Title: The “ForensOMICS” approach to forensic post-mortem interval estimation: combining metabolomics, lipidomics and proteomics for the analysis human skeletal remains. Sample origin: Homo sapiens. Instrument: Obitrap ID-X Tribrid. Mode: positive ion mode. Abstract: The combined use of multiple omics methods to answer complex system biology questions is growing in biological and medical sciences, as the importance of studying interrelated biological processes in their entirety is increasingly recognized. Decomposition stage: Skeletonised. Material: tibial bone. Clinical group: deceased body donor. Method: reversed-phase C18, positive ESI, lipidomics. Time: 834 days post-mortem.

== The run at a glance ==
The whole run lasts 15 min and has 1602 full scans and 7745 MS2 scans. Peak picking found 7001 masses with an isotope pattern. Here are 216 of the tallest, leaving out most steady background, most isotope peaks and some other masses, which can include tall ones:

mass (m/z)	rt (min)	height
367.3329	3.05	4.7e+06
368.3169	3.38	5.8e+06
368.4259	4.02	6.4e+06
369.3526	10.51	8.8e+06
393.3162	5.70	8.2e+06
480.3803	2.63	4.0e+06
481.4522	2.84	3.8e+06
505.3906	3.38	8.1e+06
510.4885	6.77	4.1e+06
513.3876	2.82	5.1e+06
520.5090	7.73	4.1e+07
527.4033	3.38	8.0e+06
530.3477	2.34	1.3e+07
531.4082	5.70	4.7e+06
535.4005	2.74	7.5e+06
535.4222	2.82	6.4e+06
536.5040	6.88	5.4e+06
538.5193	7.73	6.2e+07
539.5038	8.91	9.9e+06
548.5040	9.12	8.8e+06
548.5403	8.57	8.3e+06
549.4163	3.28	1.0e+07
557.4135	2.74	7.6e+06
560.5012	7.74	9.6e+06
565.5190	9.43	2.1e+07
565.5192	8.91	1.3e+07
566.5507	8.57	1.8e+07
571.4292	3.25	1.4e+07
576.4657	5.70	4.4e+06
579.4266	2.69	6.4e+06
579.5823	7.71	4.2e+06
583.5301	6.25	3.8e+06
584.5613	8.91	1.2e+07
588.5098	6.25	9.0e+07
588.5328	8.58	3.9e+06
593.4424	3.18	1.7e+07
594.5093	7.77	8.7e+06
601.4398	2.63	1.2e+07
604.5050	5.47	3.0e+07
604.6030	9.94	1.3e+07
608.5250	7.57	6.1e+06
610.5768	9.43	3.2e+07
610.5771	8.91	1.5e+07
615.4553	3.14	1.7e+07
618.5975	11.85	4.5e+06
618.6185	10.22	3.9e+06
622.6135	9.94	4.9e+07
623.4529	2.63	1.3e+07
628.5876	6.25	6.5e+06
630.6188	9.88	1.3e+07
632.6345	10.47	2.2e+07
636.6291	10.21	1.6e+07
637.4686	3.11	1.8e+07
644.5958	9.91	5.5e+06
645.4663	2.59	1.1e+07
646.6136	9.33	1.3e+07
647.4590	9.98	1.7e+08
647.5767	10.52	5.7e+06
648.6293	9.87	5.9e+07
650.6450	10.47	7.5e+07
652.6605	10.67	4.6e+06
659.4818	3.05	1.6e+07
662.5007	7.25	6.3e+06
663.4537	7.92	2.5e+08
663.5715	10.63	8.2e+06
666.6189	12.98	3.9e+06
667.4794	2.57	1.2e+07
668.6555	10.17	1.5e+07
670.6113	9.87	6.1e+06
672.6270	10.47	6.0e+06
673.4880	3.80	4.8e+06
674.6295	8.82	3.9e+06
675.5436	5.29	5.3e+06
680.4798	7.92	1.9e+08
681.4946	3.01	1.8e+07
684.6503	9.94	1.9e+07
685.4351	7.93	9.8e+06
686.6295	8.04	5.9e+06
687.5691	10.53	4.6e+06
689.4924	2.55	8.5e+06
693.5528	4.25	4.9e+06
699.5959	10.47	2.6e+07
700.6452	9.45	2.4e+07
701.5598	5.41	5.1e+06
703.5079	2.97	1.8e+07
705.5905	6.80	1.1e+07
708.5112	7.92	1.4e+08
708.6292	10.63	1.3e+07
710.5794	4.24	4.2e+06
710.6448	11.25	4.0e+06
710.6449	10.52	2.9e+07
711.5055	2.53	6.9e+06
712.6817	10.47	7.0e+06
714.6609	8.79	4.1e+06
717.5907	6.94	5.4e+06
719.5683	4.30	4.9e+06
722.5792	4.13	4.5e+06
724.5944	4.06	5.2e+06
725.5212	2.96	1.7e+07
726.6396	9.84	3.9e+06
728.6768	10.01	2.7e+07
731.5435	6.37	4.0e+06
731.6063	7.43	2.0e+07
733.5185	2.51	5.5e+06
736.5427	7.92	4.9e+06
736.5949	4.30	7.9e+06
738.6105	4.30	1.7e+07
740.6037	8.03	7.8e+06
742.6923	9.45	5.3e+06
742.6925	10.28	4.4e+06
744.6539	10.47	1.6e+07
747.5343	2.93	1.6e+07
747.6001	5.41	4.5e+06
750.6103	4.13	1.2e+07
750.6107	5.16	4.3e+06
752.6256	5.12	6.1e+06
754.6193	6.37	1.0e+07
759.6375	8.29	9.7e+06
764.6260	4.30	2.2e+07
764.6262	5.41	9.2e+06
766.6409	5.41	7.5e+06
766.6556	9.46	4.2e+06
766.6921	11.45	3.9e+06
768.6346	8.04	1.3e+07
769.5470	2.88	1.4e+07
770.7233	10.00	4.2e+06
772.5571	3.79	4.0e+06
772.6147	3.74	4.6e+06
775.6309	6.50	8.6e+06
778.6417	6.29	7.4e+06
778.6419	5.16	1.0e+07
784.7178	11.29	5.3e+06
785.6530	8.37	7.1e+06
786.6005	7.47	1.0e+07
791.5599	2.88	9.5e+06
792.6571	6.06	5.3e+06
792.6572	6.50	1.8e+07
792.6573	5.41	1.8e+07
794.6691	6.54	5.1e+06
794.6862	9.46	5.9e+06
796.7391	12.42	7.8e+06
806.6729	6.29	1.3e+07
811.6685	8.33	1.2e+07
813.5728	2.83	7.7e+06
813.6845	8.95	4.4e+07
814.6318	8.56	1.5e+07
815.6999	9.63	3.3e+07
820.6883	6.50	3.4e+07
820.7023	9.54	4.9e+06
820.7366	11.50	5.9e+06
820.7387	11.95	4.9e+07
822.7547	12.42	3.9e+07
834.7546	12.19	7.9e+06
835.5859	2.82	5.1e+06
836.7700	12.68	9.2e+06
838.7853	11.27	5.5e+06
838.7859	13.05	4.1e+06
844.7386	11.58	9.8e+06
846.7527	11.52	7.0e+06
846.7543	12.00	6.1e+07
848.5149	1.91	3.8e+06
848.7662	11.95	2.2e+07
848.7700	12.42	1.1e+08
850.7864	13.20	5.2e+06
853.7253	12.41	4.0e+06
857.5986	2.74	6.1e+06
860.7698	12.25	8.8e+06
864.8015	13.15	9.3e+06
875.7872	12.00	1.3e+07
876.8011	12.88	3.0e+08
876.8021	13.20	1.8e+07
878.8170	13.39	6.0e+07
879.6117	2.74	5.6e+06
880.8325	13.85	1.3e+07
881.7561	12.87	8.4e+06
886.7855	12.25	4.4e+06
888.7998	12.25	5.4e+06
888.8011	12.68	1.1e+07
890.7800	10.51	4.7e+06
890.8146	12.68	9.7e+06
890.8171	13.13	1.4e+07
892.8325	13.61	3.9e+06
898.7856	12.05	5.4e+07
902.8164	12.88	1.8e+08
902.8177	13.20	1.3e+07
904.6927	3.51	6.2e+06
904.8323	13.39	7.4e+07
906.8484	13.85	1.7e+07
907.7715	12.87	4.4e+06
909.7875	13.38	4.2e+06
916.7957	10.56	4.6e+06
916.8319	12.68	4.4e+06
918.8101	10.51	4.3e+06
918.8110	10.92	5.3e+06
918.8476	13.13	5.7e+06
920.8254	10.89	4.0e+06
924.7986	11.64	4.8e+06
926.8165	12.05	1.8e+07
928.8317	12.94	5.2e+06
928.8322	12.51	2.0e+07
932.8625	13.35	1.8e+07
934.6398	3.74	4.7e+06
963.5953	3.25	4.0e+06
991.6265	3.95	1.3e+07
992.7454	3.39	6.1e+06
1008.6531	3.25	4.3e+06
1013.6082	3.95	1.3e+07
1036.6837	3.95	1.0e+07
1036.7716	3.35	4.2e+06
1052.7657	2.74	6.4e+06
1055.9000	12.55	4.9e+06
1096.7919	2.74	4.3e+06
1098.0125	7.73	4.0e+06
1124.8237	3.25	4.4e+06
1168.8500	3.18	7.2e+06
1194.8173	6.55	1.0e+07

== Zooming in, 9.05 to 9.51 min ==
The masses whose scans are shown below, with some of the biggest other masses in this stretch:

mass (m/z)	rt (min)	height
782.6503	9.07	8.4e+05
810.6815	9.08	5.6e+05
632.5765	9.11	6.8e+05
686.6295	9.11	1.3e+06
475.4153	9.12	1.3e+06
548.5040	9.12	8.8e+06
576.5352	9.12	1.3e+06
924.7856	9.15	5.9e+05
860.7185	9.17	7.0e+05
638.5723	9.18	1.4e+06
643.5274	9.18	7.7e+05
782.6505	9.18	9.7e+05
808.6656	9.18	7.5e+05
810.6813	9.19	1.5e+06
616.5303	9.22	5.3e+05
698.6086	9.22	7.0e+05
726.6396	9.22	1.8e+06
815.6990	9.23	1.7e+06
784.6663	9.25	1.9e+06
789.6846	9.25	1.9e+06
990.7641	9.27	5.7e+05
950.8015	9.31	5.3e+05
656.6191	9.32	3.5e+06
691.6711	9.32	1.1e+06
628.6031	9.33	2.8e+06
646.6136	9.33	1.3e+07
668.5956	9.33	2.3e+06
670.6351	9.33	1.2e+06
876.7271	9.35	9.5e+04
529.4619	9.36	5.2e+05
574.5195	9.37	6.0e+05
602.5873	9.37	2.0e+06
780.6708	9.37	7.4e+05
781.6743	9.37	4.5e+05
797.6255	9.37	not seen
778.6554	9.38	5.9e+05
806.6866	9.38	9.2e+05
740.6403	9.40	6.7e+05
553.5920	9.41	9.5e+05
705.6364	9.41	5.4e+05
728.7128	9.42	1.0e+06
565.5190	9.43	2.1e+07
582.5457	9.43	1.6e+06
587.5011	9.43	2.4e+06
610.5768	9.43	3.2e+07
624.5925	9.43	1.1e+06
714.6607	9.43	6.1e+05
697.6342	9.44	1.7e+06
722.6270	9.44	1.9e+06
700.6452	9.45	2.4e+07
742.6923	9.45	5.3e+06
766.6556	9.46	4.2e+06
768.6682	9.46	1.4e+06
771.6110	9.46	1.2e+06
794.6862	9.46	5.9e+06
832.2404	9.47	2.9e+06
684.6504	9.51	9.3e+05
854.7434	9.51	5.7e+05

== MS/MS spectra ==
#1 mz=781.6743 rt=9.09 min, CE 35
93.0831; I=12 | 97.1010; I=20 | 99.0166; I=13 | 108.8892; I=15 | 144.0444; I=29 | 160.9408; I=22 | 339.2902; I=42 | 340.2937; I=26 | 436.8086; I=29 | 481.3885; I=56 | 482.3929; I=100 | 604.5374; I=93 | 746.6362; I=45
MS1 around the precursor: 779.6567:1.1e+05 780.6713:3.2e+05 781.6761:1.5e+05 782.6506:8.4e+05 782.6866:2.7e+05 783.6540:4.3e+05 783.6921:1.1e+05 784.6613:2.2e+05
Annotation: Tentative composition C47H90NO7+. The selected precursor is its M+1 isotope peak.

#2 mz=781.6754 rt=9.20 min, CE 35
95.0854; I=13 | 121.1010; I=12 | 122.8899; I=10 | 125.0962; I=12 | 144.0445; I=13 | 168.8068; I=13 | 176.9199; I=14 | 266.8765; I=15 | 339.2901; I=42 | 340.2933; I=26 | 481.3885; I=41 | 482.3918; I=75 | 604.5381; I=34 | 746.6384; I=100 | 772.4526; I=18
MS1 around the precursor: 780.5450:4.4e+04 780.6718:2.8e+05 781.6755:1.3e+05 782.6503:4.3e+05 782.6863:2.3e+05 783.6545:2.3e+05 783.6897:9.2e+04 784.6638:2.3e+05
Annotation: C47H90NO7+; most likely C47H86O7 as [M+NH4]+. No structure assigned. Estimated probability 0.90. Likely class: Glycerolipids. The selected precursor is its M+1 isotope peak.

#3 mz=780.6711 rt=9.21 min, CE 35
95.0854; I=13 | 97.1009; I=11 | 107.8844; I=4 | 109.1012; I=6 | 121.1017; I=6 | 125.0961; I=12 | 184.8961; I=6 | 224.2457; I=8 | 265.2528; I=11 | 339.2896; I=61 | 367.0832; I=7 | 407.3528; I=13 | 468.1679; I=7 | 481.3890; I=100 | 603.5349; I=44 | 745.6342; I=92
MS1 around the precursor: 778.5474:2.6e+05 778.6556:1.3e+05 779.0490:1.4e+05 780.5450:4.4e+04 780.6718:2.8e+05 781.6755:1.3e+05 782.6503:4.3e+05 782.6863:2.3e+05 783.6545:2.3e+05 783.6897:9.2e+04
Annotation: C47H90NO7+; most likely C47H86O7 as [M+NH4]+. No structure assigned. Estimated probability 0.96. Likely class: Glycerolipids.
Annotated peaks:
  95.0854: C7H11+
  97.1009: C7H13+
  109.1012: C8H13+
  121.1017: C9H13+
  125.0961: C8H13O+
  265.2528: C18H33O+
  339.2896: C21H39O3+
  407.3528: C26H47O3+
  481.3890: C29H53O5+
  603.5349: C39H71O4+ (C8H19NO3 lost)
  745.6342: C47H85O6+ (H2O + NH3 lost)

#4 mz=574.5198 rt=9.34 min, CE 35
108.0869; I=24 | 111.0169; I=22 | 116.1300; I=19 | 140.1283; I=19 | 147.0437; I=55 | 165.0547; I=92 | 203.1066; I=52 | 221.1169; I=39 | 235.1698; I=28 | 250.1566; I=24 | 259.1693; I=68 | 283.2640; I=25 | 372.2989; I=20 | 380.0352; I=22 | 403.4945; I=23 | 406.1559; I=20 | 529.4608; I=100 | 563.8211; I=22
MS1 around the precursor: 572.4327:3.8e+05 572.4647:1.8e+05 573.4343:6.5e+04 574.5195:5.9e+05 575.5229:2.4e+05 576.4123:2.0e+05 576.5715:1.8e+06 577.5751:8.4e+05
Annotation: Tentative composition C37H68NO3+. Estimated probability 0.53.
Chance of each structure for C37H64O3 [M+NH4]+:
  CCCCCCCCCOC(=O)OC1CCC2(C)C(=CCC3C2CCC2(C)C(C(C)CCCC(C)C)CCC32)C1: 8%
  octacosyl 3-(4-hydroxyphenyl)prop-2-enoate, CCCCCCCCCCCCCCCCCCCCCCCCCCCCOC(=O)C=Cc1ccc(O)cc1: 5%
  CCCCCCCCCCCCCOC(=O)CCC(C)C1CCC2C3CC=C4CC(O)CCC4(C)C3CCC12C: 3%
  none of these: 84%
Annotated peaks:
  147.0437: C9H7O2+
  165.0547: C9H9O3+
  203.1066: C13H15O2+
  221.1169: C13H17O3+
  235.1698: C15H23O2+
  250.1566: C15H22O3+•
  259.1693: C17H23O2+
  529.4608: C35H61O3+ (C2H7N lost)

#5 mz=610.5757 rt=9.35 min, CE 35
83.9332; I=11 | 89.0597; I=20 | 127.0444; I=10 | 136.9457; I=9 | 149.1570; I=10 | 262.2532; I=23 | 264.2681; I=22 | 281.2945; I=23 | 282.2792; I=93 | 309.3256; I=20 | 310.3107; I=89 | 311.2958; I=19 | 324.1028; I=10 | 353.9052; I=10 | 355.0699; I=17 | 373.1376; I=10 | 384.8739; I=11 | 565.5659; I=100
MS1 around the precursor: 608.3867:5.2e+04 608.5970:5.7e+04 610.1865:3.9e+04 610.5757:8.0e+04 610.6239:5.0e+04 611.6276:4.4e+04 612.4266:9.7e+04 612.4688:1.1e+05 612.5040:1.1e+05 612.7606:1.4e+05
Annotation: The ion is C38H76NO4+. Estimated probability 0.93. The spectrum may be mixed.
Annotated peaks:
  262.2532: C18H32N+
  264.2681: C18H34N+
  282.2792: C18H36NO+
  310.3107: C20H40NO+

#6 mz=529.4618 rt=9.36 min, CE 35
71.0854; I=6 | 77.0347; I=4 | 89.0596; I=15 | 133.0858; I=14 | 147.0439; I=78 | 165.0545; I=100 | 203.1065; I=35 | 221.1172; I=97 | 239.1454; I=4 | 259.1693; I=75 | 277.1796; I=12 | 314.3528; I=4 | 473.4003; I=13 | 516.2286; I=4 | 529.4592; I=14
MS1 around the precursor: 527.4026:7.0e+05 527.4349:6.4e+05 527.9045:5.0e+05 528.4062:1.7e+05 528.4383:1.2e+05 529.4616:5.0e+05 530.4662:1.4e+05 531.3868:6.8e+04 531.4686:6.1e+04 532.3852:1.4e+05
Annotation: Appears at about the same time as scan 4, which has this ion among its fragments, so it may be a piece broken off in the ion source. From this scan alone: [M+H]+ of C35H60O3; a weak lead is CCCCCCCCCCCCCCCCCCOC(=O)C=Cc1cc(C(C)(C)C)c(O)c(C(C)(C)C)c1 or something close to it. Estimated probability 0.69. Likely class: Fatty Acyls.
Annotated peaks:
  71.0854: C5H11+
  147.0439: C9H7O2+
  165.0545: C9H9O3+
  203.1065: C13H15O2+
  221.1172: C13H17O3+
  259.1693: C17H23O2+
  277.1796: C17H25O3+
  529.4592: precursor

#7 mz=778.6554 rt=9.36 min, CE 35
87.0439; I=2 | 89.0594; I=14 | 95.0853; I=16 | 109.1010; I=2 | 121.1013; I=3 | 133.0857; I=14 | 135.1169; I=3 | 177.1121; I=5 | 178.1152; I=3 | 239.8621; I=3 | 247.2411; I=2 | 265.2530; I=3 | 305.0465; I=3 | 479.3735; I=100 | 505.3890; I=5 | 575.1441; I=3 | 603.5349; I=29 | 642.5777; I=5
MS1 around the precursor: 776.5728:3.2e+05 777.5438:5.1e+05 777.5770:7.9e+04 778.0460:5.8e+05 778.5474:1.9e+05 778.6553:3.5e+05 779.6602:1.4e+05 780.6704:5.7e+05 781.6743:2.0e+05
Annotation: Tentative composition C47H88NO7+. The spectrum may be mixed.
Annotated peaks:
  95.0853: C7H11+
  479.3735: C29H51O5+
  505.3890: C31H53O5+
  603.5349: C39H71O4+ (C8H17NO3 lost)

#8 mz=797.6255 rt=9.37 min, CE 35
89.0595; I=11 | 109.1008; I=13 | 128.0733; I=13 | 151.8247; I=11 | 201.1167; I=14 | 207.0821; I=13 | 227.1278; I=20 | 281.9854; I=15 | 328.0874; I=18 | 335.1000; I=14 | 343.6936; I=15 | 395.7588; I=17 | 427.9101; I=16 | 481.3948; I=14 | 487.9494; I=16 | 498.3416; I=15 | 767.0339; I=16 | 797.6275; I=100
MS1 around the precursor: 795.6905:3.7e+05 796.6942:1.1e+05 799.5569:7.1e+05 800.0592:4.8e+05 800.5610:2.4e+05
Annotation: Tentative composition C48H86NaO7+. This scan alone may not settle the call.

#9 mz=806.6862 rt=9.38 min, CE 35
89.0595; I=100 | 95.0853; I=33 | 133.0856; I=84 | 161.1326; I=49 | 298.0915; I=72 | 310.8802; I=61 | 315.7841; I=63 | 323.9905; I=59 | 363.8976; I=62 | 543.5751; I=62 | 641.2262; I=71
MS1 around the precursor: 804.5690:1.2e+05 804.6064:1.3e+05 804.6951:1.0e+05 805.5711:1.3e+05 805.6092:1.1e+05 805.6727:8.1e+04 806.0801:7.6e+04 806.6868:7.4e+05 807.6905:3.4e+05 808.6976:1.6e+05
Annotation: Tentative composition C49H92NO7+. This ion alone may not settle the call.

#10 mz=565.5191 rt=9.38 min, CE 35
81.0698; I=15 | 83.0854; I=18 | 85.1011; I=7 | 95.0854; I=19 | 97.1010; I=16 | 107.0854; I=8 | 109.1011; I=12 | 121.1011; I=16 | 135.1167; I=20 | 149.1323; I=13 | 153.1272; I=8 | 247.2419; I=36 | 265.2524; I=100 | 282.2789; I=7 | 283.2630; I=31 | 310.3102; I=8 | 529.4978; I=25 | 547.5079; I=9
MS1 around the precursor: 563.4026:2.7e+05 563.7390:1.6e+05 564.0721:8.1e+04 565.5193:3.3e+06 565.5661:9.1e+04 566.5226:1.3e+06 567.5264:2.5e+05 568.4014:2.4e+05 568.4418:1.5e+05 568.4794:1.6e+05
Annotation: Level 3: related to DG 36:2, with -C3H4O (-56.0262 Da). 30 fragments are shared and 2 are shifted. That gives C36H68O4 ([M+H]+). Treat the relationship as a lead only.
Annotated peaks:
  81.0698: C6H9+
  83.0854: C6H11+
  85.1011: C6H13+
  95.0854: C7H11+
  97.1010: C7H13+
  109.1011: C8H13+
  121.1011: C9H13+
  135.1167: C10H15+
  149.1323: C11H17+
  153.1272: C10H17O+
  247.2419: C18H31+
  265.2524: C18H33O+
  283.2630: C18H35O2+
  529.4978: C36H65O2+ (2 H2O lost)
  547.5079: C36H67O3+ (H2O lost)

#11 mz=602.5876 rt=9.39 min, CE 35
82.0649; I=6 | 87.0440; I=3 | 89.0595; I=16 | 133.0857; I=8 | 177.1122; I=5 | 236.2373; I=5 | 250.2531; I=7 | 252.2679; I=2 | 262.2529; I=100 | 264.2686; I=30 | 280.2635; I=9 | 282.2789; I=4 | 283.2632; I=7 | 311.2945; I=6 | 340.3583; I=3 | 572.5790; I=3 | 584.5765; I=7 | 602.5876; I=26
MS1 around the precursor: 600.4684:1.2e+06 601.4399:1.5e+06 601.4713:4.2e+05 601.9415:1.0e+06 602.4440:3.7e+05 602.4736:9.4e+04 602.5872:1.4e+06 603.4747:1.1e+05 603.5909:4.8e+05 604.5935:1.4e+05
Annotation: Tentatively the lipid Cer 40:2;O2 (C40H77NO3, [M+H-H2O]+). Estimated probability 0.63. The spectrum may be mixed.
Annotated peaks:
  82.0649: C5H8N+
  236.2373: C16H30N+
  250.2531: C17H32N+
  262.2529: C18H32N+
  264.2686: C18H34N+
  280.2635: C18H34NO+
  283.2632: C18H35O2+
  311.2945: C20H39O2+
  584.5765: C40H74NO+ (H2O lost)
  602.5876: precursor

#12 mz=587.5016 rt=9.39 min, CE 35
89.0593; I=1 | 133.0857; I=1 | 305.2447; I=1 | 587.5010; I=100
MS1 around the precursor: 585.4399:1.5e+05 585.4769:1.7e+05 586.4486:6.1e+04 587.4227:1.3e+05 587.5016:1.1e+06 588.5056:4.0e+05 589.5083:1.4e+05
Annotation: Appears at about the same time as scan 10, and together they fit one molecule, C36H68O4, as [M+H]+ there and [M+Na]+ here. That would make the ion C36H68NaO4+.
Annotated peaks:
  305.2447: C18H34NaO2+
  587.5010: precursor

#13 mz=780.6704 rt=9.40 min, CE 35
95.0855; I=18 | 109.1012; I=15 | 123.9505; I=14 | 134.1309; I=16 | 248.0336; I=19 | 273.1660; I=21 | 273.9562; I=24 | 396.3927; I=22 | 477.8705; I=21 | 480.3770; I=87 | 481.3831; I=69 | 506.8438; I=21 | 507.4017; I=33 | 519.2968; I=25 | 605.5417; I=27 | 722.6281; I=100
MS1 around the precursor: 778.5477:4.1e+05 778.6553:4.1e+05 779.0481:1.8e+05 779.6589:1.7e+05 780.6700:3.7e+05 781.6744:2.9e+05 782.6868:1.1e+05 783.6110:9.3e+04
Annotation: The ion is C47H90NO7+. This scan alone may not settle the call.

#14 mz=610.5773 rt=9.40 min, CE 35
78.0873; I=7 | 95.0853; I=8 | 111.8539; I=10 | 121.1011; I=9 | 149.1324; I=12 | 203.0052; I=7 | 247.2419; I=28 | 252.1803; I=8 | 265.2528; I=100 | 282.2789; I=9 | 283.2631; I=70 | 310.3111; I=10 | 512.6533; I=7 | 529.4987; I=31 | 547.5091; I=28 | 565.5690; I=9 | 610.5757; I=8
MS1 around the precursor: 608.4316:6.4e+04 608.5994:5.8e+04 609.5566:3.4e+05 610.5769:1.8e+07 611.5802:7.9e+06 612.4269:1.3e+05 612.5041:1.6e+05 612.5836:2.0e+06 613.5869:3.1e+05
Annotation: The ion is C38H76NO4+. Estimated probability 0.99.
Annotated peaks:
  95.0853: C7H11+
  121.1011: C9H13+
  149.1324: C11H17+
  247.2419: C18H31+
  265.2528: C18H33O+
  282.2789: C18H36NO+
  283.2631: C18H35O2+
  310.3111: C20H40NO+
  529.4987: C36H65O2+
  547.5091: C36H67O3+
  610.5757: precursor

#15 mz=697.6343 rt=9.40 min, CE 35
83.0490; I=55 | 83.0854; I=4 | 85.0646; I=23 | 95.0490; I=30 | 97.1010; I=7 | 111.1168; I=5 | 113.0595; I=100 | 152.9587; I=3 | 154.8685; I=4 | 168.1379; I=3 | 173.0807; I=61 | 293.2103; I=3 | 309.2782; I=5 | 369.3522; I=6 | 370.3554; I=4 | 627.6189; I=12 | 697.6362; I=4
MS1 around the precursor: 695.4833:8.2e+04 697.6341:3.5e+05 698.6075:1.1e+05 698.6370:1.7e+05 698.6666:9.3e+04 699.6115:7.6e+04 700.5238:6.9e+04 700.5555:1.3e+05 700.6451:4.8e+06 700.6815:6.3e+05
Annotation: Level 4: C43H84O6 | [M+H]+.
Annotated peaks:
  83.0490: C5H7O+
  83.0854: C6H11+
  85.0646: C5H9O+
  95.0490: C6H7O+
  97.1010: C7H13+
  111.1168: C8H15+
  113.0595: C6H9O2+
  173.0807: C8H13O4+
  309.2782: C20H37O2+
  369.3522: C27H45+
  697.6362: precursor

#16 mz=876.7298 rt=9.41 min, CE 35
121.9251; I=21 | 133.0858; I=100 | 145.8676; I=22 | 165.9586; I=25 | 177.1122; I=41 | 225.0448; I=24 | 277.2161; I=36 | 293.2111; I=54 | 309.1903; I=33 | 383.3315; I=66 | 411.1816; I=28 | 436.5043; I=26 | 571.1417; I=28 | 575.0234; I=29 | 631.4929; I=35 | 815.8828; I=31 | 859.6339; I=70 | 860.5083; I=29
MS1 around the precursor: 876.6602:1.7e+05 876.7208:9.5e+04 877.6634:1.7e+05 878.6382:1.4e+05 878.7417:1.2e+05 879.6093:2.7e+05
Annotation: Tentative composition C53H98NO8+.
Annotated peaks:
  277.2161: C18H29O2+
  293.2111: C18H29O3+
  309.1903: C14H29O7+
  383.3315: C27H43O+
  631.4929: C39H67O6+

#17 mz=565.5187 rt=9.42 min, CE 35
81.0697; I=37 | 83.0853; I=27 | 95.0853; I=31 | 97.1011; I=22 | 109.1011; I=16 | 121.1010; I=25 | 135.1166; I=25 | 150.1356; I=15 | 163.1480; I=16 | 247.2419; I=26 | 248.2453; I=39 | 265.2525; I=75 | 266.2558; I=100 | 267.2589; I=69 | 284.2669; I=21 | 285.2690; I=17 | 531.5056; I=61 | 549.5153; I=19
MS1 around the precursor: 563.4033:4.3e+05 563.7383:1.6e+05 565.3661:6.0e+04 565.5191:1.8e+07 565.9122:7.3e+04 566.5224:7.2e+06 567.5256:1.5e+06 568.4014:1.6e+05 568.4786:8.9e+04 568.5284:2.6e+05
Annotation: Tentative composition C36H69O4+. Some main peaks are unassigned, so the spectrum may be mixed.

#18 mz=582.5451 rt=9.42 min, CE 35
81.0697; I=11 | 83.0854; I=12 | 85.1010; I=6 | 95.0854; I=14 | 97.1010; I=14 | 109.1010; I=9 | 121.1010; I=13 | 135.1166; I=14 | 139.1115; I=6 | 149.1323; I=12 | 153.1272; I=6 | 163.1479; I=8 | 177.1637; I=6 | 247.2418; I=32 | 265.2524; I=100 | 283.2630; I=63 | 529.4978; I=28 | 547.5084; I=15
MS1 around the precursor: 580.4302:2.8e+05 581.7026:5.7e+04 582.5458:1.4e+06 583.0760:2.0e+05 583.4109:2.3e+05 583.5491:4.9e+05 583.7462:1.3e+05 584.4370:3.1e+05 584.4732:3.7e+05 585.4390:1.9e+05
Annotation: Elutes with scan 10, and the two masses fit one molecule, C36H68O4, as [M+H]+ there and [M+NH4]+ here. That would make the ion C36H72NO4+.
Annotated peaks:
  81.0697: C6H9+
  83.0854: C6H11+
  85.1010: C6H13+
  95.0854: C7H11+
  97.1010: C7H13+
  109.1010: C8H13+
  121.1010: C9H13+
  135.1166: C10H15+
  139.1115: C9H15O+
  149.1323: C11H17+
  153.1272: C10H17O+
  163.1479: C12H19+
  177.1637: C13H21+
  247.2418: C18H31+
  265.2524: C18H33O+
  283.2630: C18H35O2+
  529.4978: C36H65O2+ (2 H2O + NH3 lost)
  547.5084: C36H67O3+ (H2O + NH3 lost)

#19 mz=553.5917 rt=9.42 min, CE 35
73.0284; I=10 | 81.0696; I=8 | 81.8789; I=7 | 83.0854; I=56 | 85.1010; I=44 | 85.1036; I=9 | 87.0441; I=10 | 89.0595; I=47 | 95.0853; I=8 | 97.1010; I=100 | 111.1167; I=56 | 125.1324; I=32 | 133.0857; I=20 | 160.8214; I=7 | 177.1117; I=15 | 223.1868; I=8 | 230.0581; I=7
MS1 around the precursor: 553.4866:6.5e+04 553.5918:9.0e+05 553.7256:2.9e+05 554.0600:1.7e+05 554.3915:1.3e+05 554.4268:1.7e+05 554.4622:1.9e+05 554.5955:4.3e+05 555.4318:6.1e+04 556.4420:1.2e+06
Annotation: Fragments with one fitting formula: 125.1324 C9H17+, 111.1167 C8H15+, 97.1010 C7H13+, 95.0853 C7H11+, 89.0595 C4H9O2+, 87.0441 C4H7O2+, 85.1010 C6H13+, 83.0854 C6H11+, 81.0696 C6H9+, 73.0284 C3H5O2+. Possible markers: 89.0595 (polyethylene glycol unit).

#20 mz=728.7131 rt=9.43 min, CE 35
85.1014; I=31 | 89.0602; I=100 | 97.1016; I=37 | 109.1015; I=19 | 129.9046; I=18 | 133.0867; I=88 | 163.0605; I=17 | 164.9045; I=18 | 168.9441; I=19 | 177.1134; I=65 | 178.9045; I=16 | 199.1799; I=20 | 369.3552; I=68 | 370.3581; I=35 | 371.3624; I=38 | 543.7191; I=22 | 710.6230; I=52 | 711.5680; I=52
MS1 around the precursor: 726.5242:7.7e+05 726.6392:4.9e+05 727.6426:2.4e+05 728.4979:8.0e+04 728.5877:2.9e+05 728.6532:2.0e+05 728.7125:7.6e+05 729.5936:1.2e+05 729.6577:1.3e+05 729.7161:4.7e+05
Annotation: Fragments with one fitting formula: 109.1015 C8H13+, 97.1016 C7H13+, 89.0602 C4H9O2+, 85.1014 C6H13+. Possible markers: 89.0602 (polyethylene glycol unit).

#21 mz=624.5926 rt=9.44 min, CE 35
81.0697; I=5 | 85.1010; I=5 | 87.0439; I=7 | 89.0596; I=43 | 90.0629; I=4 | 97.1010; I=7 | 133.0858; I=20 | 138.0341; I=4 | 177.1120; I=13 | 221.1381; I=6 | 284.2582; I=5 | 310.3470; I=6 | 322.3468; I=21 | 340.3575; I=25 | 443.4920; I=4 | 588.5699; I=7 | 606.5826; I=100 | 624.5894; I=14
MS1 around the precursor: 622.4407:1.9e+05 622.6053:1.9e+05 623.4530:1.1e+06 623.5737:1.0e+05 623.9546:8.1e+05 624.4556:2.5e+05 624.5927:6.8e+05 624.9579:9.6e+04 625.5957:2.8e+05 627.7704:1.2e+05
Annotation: Tentatively the lipid Cer 39:1;O3 (C39H77NO4, [M+H]+). Estimated probability 0.93. The spectrum may be mixed.
Annotated peaks:
  81.0697: C6H9+
  85.1010: C6H13+
  87.0439: C4H7O2+
  97.1010: C7H13+
  284.2582: C17H34NO2+
  310.3470: C21H44N+
  322.3468: C22H44N+
  340.3575: C22H46NO+
  588.5699: C39H74NO2+ (2 H2O lost)
  606.5826: C39H76NO3+ (H2O lost)
  624.5894: precursor

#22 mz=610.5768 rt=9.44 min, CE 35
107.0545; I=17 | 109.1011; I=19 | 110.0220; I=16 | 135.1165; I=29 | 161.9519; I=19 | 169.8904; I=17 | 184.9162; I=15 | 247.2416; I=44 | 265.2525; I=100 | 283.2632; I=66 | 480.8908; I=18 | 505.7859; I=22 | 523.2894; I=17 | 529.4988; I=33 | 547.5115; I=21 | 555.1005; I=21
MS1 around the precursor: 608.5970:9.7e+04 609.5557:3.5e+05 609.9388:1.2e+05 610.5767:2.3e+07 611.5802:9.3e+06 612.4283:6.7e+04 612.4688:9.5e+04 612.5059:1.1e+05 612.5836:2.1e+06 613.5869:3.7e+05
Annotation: Tentative composition C38H76NO4+. Estimated probability 0.89.
Chance of each structure:
  2-[(Z)-octadec-9-enoyl]oxyicosanoic acid, CCCCCCCCC=CCCCCCCCC(=O)OC(CCCCCCCCCCCCCCCCCC)C(=O)O as [M+NH4]+: 20%
  bis(2-hexadecanoyloxyethyl)-dimethylazanium, CCCCCCCCCCCCCCCC(=O)OCC[N+](C)(C)CCOC(=O)CCCCCCCCCCCCCCC as [M]+: 19%
  2-[(Z)-tetradec-9-enoyl]oxytetracosanoic acid, CCCCC=CCCCCCCCC(=O)OC(CCCCCCCCCCCCCCCCCCCCCC)C(=O)O as [M+NH4]+: 3%
  none of these: 58%
Annotated peaks:
  109.1011: C8H13+
  135.1165: C10H15+
  247.2416: C18H31+
  265.2525: C18H33O+
  283.2632: C18H35O2+
  529.4988: C36H65O2+

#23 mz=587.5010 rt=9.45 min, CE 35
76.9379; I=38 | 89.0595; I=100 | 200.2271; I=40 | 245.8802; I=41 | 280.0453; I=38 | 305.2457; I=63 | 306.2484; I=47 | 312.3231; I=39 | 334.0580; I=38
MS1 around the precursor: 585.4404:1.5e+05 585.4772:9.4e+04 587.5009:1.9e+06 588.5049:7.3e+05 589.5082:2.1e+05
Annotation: Elutes with scan 10, and together they fit one molecule, C36H68O4, as [M+H]+ there and [M+Na]+ here. So this ion is probably C36H68NaO4+.

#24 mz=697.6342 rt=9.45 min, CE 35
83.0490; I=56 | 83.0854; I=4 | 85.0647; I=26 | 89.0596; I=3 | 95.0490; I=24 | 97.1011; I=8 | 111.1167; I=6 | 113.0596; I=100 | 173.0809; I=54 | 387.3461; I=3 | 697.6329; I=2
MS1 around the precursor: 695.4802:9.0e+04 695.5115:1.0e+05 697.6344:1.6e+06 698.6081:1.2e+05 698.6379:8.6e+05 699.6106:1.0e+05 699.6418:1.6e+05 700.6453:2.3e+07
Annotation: Tentative formulas, best first: C43H85O6+ 0.83. Top candidate: [M+H]+ of C43H84O6. Assuming C43H85O6+: assigned ions: 173.0809 C8H13O4+, 113.0596 C6H9O2+, 111.1167 C8H15+, 97.1011 C7H13+, 95.0490 C6H7O+, 85.0647 C5H9O+, 83.0854 C6H11+, 83.0490 C5H7O+.

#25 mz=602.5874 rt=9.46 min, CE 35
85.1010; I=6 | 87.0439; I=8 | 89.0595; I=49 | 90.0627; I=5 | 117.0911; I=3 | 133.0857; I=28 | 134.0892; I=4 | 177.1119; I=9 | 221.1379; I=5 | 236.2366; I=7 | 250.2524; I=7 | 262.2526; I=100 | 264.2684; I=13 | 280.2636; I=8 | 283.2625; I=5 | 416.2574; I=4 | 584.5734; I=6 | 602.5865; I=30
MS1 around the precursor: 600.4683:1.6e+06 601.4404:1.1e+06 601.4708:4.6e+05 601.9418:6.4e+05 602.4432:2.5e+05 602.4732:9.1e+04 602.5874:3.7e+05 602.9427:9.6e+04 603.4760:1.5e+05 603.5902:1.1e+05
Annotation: Tentatively the lipid Cer 40:2;O2 (C40H77NO3, [M+H-H2O]+). Estimated probability 0.65. The spectrum may be mixed.
Annotated peaks:
  85.1010: C6H13+
  87.0439: C4H7O2+
  236.2366: C16H30N+
  250.2524: C17H32N+
  262.2526: C18H32N+
  264.2684: C18H34N+
  280.2636: C18H34NO+
  283.2625: C18H35O2+
  584.5734: C40H74NO+ (H2O lost)
  602.5865: precursor

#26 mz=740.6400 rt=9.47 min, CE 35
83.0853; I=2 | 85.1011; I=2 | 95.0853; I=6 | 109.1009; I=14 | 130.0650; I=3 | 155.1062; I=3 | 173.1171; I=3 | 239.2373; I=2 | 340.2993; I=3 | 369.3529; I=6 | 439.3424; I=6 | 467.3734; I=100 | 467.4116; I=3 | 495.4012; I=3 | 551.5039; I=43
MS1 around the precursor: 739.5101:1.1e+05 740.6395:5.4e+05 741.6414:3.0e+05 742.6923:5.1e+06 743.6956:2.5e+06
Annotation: Tentative composition C44H86NO7+.
Annotated peaks:
  95.0853: C7H11+
  109.1009: C8H13+
  439.3424: C26H47O5+
  467.3734: C28H51O5+
  551.5039: C35H67O4+ (C9H19NO3 lost)

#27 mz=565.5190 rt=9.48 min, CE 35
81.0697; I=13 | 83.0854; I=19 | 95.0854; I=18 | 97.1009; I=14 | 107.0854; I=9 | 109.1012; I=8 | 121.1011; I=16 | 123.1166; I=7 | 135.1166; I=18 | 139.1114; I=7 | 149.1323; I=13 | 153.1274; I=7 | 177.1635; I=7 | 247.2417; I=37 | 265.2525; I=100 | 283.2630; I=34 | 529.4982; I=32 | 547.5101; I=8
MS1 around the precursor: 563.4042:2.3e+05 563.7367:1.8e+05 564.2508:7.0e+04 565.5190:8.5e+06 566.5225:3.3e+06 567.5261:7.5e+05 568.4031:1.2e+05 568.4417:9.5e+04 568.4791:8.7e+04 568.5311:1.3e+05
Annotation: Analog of DG 36:2; mass difference -56.0262, -C3H4O. 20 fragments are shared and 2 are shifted. That gives C36H68O4 ([M+H]+). The scaffold is a hypothesis.
Annotated peaks:
  81.0697: C6H9+
  83.0854: C6H11+
  95.0854: C7H11+
  97.1009: C7H13+
  109.1012: C8H13+
  121.1011: C9H13+
  123.1166: C9H15+
  135.1166: C10H15+
  139.1114: C9H15O+
  149.1323: C11H17+
  153.1274: C10H17O+
  177.1635: C13H21+
  247.2417: C18H31+
  265.2525: C18H33O+
  283.2630: C18H35O2+
  529.4982: C36H65O2+ (2 H2O lost)
  547.5101: C36H67O3+ (H2O lost)

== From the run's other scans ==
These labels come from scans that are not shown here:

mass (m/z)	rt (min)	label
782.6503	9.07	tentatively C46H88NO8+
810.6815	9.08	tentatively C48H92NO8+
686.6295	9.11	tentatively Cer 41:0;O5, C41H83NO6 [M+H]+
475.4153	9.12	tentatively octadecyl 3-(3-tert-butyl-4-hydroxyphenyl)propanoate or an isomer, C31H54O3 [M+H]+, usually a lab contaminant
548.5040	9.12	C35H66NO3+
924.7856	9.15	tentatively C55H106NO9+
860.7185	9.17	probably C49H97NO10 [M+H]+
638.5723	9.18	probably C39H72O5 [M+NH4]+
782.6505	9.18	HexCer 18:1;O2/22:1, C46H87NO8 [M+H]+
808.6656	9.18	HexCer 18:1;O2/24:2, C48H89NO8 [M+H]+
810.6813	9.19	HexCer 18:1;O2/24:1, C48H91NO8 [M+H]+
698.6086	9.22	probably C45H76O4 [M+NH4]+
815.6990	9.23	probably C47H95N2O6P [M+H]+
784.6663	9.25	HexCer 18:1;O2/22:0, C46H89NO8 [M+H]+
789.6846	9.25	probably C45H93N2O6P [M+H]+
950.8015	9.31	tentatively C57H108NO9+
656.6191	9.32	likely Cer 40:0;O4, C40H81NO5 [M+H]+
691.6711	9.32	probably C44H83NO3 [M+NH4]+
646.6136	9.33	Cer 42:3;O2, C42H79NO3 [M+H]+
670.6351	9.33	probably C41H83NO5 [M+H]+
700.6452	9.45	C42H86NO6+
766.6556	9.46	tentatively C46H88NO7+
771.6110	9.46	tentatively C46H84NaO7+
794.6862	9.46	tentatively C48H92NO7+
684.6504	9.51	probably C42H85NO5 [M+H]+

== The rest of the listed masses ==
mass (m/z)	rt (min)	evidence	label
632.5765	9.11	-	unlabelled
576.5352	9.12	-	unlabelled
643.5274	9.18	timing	probably [M+Na]+ of the molecule that gives 638.5723 (C39H72O5)
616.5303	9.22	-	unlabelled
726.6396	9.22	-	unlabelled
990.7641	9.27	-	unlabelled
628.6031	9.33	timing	probably [M+H-H2O]+ of the molecule that gives 646.6136 (Cer 42:3;O2)
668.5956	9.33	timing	probably [M+Na]+ of the molecule that gives 646.6136 (Cer 42:3;O2)
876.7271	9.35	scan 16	tentatively C53H98NO8+
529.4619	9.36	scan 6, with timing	tentatively CCCCCCCCCCCCCCCCCCOC(=O)C=Cc1cc(C(C)(C)C)c(O)c(C(C)(C)C)c1 or an isomer, C35H60O3 [M+H]+, usually a lab contaminant, though it may just be an in-source fragment of the molecule that gives 574.5195 (tentatively C37H68NO3+)
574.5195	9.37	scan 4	tentatively C37H68NO3+
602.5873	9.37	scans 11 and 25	tentatively Cer 40:2;O2, C40H77NO3 [M+H-H2O]+ (the spectrum may be mixed)
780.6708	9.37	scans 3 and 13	probably C47H86O7 [M+NH4]+
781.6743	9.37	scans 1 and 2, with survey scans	probably an isotope peak of 780.6708
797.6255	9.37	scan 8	tentatively C48H86NaO7+ (not in the survey scan, so doubtful)
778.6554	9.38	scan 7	tentatively C47H88NO7+ (the spectrum may be mixed)
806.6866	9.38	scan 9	tentatively C49H92NO7+
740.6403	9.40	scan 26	tentatively C44H86NO7+
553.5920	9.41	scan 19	unlabelled
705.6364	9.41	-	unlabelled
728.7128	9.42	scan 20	unlabelled
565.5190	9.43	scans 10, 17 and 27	probably C36H68O4 [M+H]+
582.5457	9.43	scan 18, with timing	probably [M+NH4]+ of the molecule that gives 565.5190 (C36H68O4)
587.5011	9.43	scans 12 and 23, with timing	probably [M+Na]+ of the molecule that gives 565.5190 (C36H68O4)
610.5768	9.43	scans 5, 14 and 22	C38H76NO4+ (the spectrum may be mixed)
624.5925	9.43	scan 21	tentatively Cer 39:1;O3, C39H77NO4 [M+H]+ (the spectrum may be mixed)
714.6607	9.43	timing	probably [M+NH4]+ of the molecule that gives 697.6342 (C43H84O6)
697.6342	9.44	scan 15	probably C43H84O6 [M+H]+
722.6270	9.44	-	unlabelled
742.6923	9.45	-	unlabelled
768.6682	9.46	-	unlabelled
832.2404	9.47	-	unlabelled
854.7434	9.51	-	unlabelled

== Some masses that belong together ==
- At 9.18 min, 2 masses probably come from one molecule, C39H72O5: 638.5723 [M+NH4]+ and 643.5274 [M+Na]+.
- At 9.33 min, 3 masses probably come from one molecule, Cer 42:3;O2 (C42H79NO3): 646.6136 [M+H]+, 668.5956 [M+Na]+ and 628.6031 [M+H-H2O]+.
- At 9.43 min, 3 masses probably come from one molecule, C36H68O4: 565.5190 [M+H]+, 587.5011 [M+Na]+ and 582.5457 [M+NH4]+.
- At 9.44 min, 2 masses probably come from one molecule, C43H84O6: 697.6342 [M+H]+ and 714.6607 [M+NH4]+.